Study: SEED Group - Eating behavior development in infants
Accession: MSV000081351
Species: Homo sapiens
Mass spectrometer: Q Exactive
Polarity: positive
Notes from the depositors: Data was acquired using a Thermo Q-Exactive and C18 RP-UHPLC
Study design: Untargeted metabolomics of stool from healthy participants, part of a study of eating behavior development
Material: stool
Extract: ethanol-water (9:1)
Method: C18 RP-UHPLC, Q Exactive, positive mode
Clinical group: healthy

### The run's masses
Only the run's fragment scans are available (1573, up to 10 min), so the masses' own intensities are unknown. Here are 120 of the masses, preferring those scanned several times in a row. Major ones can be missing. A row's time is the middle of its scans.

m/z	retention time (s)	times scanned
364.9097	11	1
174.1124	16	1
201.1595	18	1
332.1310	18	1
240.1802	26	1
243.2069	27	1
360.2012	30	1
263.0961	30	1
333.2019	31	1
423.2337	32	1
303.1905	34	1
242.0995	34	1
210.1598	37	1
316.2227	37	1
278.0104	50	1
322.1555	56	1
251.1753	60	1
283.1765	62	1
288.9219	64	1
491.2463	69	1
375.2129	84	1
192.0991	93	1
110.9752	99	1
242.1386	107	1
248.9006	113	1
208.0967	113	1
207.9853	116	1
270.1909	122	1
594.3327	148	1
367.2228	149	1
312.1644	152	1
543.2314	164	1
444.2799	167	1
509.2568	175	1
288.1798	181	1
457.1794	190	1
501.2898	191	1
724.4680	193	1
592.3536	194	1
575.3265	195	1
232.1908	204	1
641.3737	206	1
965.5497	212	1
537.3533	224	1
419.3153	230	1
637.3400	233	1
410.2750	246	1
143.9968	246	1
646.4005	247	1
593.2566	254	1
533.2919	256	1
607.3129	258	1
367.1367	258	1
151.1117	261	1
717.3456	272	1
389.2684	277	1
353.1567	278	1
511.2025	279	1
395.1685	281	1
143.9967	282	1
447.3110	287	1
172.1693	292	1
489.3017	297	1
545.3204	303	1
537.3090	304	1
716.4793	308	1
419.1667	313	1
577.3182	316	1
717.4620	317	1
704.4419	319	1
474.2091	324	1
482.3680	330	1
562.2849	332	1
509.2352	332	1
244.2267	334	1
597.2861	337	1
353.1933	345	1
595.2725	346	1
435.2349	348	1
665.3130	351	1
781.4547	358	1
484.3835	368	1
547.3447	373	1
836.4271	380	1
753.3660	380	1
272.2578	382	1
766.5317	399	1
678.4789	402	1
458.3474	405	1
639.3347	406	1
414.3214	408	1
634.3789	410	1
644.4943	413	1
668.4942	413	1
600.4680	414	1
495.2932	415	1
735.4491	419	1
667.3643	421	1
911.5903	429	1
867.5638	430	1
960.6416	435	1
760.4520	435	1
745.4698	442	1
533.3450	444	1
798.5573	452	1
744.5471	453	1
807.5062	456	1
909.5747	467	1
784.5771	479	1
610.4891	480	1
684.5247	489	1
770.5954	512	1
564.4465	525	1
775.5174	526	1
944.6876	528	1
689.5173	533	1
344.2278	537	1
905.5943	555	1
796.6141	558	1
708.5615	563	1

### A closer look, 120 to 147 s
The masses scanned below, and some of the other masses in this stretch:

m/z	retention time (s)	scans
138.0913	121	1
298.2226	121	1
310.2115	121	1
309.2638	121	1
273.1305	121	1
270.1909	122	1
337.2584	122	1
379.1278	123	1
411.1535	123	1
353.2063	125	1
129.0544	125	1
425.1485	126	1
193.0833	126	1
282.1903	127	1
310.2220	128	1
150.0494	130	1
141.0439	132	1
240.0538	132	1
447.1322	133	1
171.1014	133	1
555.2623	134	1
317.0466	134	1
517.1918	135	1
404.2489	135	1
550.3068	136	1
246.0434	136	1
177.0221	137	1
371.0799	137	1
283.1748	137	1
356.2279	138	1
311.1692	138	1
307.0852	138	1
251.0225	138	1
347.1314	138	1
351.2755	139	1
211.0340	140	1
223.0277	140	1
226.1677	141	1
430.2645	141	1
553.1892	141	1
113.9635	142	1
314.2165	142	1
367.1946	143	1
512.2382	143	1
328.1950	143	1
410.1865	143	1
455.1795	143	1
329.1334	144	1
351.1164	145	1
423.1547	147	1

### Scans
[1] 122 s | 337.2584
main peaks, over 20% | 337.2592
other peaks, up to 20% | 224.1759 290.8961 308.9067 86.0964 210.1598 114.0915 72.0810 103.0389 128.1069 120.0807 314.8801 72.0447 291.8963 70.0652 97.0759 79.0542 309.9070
Fragments: 224.1759 C12H22N3O+, 210.1598 C11H20N3O+, 114.0915 C6H12NO+, 86.0964 C5H12N+. Best ion formula, uncertain: C18H33N4O2+. Confidence 0.51.

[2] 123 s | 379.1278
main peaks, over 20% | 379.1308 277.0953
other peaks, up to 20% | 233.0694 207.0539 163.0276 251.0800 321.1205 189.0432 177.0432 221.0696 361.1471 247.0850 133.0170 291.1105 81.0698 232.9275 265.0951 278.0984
Reads as metal adduct ion. Confidence 0.53.

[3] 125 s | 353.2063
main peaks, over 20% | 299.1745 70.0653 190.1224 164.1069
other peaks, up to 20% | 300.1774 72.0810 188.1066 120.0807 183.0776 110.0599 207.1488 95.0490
Mass differences fit 3 H2O to 299.1745. C18H29N2O5+; most likely C18H28N2O5 as [M+H]+. No structure assigned. Confidence 0.83. Class: Carboxylic acids and derivatives. A better scan would help confirm this.

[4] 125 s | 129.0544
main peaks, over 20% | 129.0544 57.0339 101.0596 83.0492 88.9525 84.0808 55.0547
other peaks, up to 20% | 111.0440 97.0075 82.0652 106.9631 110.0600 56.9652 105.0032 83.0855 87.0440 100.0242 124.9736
Mass differences fit H2O to 111.0440, CO to 101.0596, CH2O2 to 83.0492, C2H2O3 to 55.0547. Low-mass fragments fit 111.0440 C6H7O2+, 101.0596 C5H9O2+, 83.0492 C5H7O+, 57.0339 C3H5O+, 55.0547 C4H7+.

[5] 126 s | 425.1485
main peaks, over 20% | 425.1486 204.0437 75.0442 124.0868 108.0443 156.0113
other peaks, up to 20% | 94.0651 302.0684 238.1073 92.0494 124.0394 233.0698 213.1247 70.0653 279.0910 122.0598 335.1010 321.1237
Mass differences fit C6H10O4 to 279.0910. Peaks explained: 156.0113 C6H6NO2S+, 124.0868 C6H10N3+, 108.0443 C6H6NO+, 75.0442 C3H7O2+. C18H25N4O6S+; most likely C18H24N4O6S as [M+H]+. No structure assigned. Confidence 0.90.
Chance of each structure for C18H24N4O6S [M+H]+:
- 0.21 Cc1cc(C)nc(NS(=O)(=O)c2ccc(NC3OC(C)C(O)C(O)C3O)cc2)n1 (in silico)
- 0.79 not listed

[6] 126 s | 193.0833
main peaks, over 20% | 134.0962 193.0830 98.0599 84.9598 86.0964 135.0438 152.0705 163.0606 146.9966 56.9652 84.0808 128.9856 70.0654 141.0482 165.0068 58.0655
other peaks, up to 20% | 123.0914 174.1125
Low-mass fragments fit 152.0705 C8H10NO2+, 98.0599 C5H8NO+, 86.0964 C5H12N+, 84.0808 C5H10N+, 70.0654 C4H8N+. Often a marker: 86.0964 (leucine or isoleucine immonium), 84.0808 (lysine or pipecolate immonium), 70.0654 (proline immonium); isomers are possible.

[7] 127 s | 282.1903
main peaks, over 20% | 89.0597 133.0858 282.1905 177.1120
Fragment formulas: 177.1120 C8H17O4+, 89.0597 C4H9O2+. [M+NH4]+ of C12H24O6, probably 18-Crown-6, C1COCCOCCOCCOCCOCCO1. Confidence 0.79. Class: Organooxygen compounds.
Chance of each structure for C12H24O6 [M+NH4]+:
- 0.79 18-Crown-6, C1COCCOCCOCCOCCOCCO1
- 0.21 not listed

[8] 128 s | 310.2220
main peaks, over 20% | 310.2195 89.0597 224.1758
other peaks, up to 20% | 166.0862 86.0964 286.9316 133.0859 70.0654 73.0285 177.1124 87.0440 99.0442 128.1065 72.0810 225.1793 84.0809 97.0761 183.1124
Low-mass fragments fit 89.0597 C4H9O2+, 87.0440 C4H7O2+, 86.0964 C5H12N+, 73.0285 C3H5O2+, 70.0654 C4H8N+. Often a marker: 89.0597 (polyethylene glycol unit), 86.0964 (leucine or isoleucine immonium), 70.0654 (proline immonium); isomers are possible.

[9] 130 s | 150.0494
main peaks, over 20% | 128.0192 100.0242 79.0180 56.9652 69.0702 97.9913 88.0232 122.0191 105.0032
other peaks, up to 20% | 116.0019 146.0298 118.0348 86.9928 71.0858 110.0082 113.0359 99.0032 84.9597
Mass differences fit C2H4 to 122.0191.

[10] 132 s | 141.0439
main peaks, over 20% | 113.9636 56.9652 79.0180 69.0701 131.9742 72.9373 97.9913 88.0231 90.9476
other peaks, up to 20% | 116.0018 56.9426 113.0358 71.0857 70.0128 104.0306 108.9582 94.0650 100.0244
Low-mass fragments fit 79.0180 C5H3O+.

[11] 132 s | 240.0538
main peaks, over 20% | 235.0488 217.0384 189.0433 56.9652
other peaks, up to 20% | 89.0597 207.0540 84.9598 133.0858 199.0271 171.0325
Reads as metal adduct ion. Confidence 0.52.

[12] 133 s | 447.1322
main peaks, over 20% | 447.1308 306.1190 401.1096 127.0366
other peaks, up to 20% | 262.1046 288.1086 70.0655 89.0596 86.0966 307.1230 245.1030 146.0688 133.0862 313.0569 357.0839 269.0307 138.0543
Low-mass fragments fit 89.0596 C4H9O2+, 86.0966 C5H12N+, 70.0655 C4H8N+.

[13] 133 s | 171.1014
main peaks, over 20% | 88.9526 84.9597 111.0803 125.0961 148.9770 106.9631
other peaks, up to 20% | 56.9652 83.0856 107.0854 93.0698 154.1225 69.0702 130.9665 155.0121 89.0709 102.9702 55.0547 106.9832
Mass differences fit CH2O2 to 125.0961, C2H4O2 to 111.0803, CH2O2 + H2O to 107.0854. C9H15O3+; most likely C9H14O3 as [M+H]+. No structure assigned. Much of the strong signal is not assigned to this ion.

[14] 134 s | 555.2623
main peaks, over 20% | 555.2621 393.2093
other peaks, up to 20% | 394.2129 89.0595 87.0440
Mass differences fit C6H10O5 to 393.2093. Fragments: 393.2093 C16H34NaO9+, 89.0595 C4H9O2+, 87.0440 C4H7O2+. C22H44NaO14+; most likely C22H44O14 as [M+Na]+. No structure assigned. Confidence 0.78.
Chance of each structure for C22H44O14 [M+Na]+:
- 0.18 OCCOCCOCCOCCOCCOCCOCCOCCOC1OC(CO)C(O)C(O)C1O (in silico)
- 0.82 not listed

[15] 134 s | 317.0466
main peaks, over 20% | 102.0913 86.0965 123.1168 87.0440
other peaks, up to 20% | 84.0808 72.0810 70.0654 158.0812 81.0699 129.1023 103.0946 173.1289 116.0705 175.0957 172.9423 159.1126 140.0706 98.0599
Low-mass fragments fit 102.0913 C5H12NO+, 87.0440 C4H7O2+, 86.0965 C5H12N+, 84.0808 C5H10N+, 72.0810 C4H10N+. Often a marker: 86.0965 (leucine or isoleucine immonium), 84.0808 (lysine or pipecolate immonium); isomers are possible.

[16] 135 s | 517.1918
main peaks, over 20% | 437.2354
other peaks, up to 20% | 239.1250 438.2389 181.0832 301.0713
Mass differences fit SO3 to 437.2354. Best ion formula, uncertain: C18H38NaO13S+. This ion alone may not settle the call. Confidence 0.72.

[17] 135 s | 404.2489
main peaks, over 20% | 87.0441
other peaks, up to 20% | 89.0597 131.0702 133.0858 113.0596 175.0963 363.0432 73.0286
Best ion formula, uncertain: C16H38NO10+. This ion alone may not settle the call. Confidence 0.88.

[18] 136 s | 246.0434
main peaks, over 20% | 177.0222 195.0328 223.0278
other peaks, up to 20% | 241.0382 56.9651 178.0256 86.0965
Likely calcium adduct ion: CaC11H12NO3+. Confidence 0.63.

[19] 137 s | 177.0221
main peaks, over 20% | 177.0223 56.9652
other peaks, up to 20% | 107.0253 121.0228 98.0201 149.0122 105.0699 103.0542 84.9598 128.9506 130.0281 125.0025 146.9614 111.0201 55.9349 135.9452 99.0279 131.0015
No confident match or formula.

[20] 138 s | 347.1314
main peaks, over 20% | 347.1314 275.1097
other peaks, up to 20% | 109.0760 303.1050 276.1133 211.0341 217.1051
C13H24NaO9+; most likely C13H24O9 as [M+Na]+. No structure assigned. Confidence 0.90. Class: Carboxylic acids and derivatives. A better scan would help confirm this.

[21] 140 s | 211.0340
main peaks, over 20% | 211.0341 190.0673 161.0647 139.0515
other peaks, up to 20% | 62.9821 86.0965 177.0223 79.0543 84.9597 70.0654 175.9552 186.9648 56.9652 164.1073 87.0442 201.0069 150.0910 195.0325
Low-mass fragments fit 87.0442 C4H7O2+.

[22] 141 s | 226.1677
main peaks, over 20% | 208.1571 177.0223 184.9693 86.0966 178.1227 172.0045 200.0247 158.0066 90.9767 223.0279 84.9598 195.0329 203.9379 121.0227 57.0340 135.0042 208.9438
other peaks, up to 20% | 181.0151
Mass differences fit H2O to 208.1571.

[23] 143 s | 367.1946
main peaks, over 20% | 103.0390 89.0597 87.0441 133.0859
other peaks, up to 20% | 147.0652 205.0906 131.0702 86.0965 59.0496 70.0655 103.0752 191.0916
Assigned product ions: 147.0652 C6H11O4+, 103.0390 C4H7O3+, 89.0597 C4H9O2+, 87.0441 C4H7O2+. C16H31O9+; most likely C16H30O9 as [M+H]+. No structure assigned. Confidence 0.92.
Chance of each structure for C16H30O9 [M+H]+:
- 0.17 O=C1COCCOCCOCCOCCOCCOCCOCCO1 (in silico)
- 0.83 not listed

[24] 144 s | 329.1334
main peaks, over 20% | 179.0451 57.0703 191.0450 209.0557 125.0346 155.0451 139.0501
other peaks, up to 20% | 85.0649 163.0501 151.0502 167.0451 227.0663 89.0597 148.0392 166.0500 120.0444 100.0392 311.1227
Peaks explained: 179.0451 C8H7N2O3+, 57.0703 C4H9+. C14H21N2O7+; most likely C14H20N2O7 as [M+H]+. No structure assigned. Confidence 0.98.

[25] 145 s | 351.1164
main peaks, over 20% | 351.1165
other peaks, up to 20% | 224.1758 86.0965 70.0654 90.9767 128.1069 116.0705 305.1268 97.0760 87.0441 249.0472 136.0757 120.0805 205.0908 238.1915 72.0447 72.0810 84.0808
Comes out with scan 24, and the two masses fit one molecule, C14H20N2O7, as [M+H]+ there and [M+Na]+ here. So this ion is probably C14H20N2NaO7+.

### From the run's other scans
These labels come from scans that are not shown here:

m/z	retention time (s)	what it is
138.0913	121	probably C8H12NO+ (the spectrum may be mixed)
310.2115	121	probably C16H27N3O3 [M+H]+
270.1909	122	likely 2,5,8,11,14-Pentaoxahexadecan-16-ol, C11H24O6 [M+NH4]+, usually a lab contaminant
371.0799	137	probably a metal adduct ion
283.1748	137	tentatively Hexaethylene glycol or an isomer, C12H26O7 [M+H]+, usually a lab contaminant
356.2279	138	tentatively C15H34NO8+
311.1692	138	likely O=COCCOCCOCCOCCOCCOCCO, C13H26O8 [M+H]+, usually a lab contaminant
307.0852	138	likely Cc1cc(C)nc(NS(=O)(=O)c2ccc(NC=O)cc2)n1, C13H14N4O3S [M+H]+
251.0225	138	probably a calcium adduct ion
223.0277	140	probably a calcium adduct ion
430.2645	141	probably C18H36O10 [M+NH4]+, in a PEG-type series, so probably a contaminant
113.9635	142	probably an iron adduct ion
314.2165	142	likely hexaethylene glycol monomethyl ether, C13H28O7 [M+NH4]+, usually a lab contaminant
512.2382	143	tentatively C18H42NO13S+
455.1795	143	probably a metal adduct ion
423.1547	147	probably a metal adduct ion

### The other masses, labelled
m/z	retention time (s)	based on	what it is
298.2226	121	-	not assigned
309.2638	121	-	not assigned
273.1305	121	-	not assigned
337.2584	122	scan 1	tentatively C18H33N4O2+
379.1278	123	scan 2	probably a metal adduct ion
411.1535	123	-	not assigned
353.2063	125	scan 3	probably C18H28N2O5 [M+H]+
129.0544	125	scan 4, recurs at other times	not assigned (perhaps background, or a peak's tail)
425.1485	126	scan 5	probably C18H24N4O6S [M+H]+
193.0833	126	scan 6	not assigned
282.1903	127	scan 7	likely 18-Crown-6, C12H24O6 [M+NH4]+, usually a lab contaminant
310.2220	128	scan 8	not assigned
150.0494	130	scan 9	not assigned
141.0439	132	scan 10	not assigned
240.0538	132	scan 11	probably a metal adduct ion
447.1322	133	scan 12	not assigned
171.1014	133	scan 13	probably C9H14O3 [M+H]+ (the spectrum may be mixed)
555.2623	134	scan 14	probably C22H44O14 [M+Na]+
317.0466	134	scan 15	not assigned
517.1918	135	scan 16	tentatively C18H38NaO13S+
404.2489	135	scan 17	tentatively C16H38NO10+
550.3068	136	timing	probably [M+NH4]+ of the molecule that gives 555.2623 (C22H44O14)
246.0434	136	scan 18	probably a calcium adduct ion
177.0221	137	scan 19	not assigned
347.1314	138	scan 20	probably C13H24O9 [M+Na]+
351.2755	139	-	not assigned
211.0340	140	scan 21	not assigned
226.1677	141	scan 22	not assigned
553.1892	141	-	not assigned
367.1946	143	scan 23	probably C16H30O9 [M+H]+
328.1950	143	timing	probably [M+NH4]+ of the molecule that gives 311.1692 (likely O=COCCOCCOCCOCCOCCOCCO), usually a lab contaminant
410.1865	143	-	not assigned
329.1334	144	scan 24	probably C14H20N2O7 [M+H]+
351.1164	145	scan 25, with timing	probably [M+Na]+ of the molecule that gives 329.1334 (C14H20N2O7)

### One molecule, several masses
- At 134 s, 2 masses probably come from one molecule, C22H44O14: 555.2623 [M+Na]+ and 550.3068 [M+NH4]+.
- At 138 s, 2 masses probably come from one molecule, likely O=COCCOCCOCCOCCOCCOCCO (C13H26O8), usually a lab contaminant: 311.1692 [M+H]+ and 328.1950 [M+NH4]+.
- At 144 s, 2 masses probably come from one molecule, C14H20N2O7: 329.1334 [M+H]+ and 351.1164 [M+Na]+.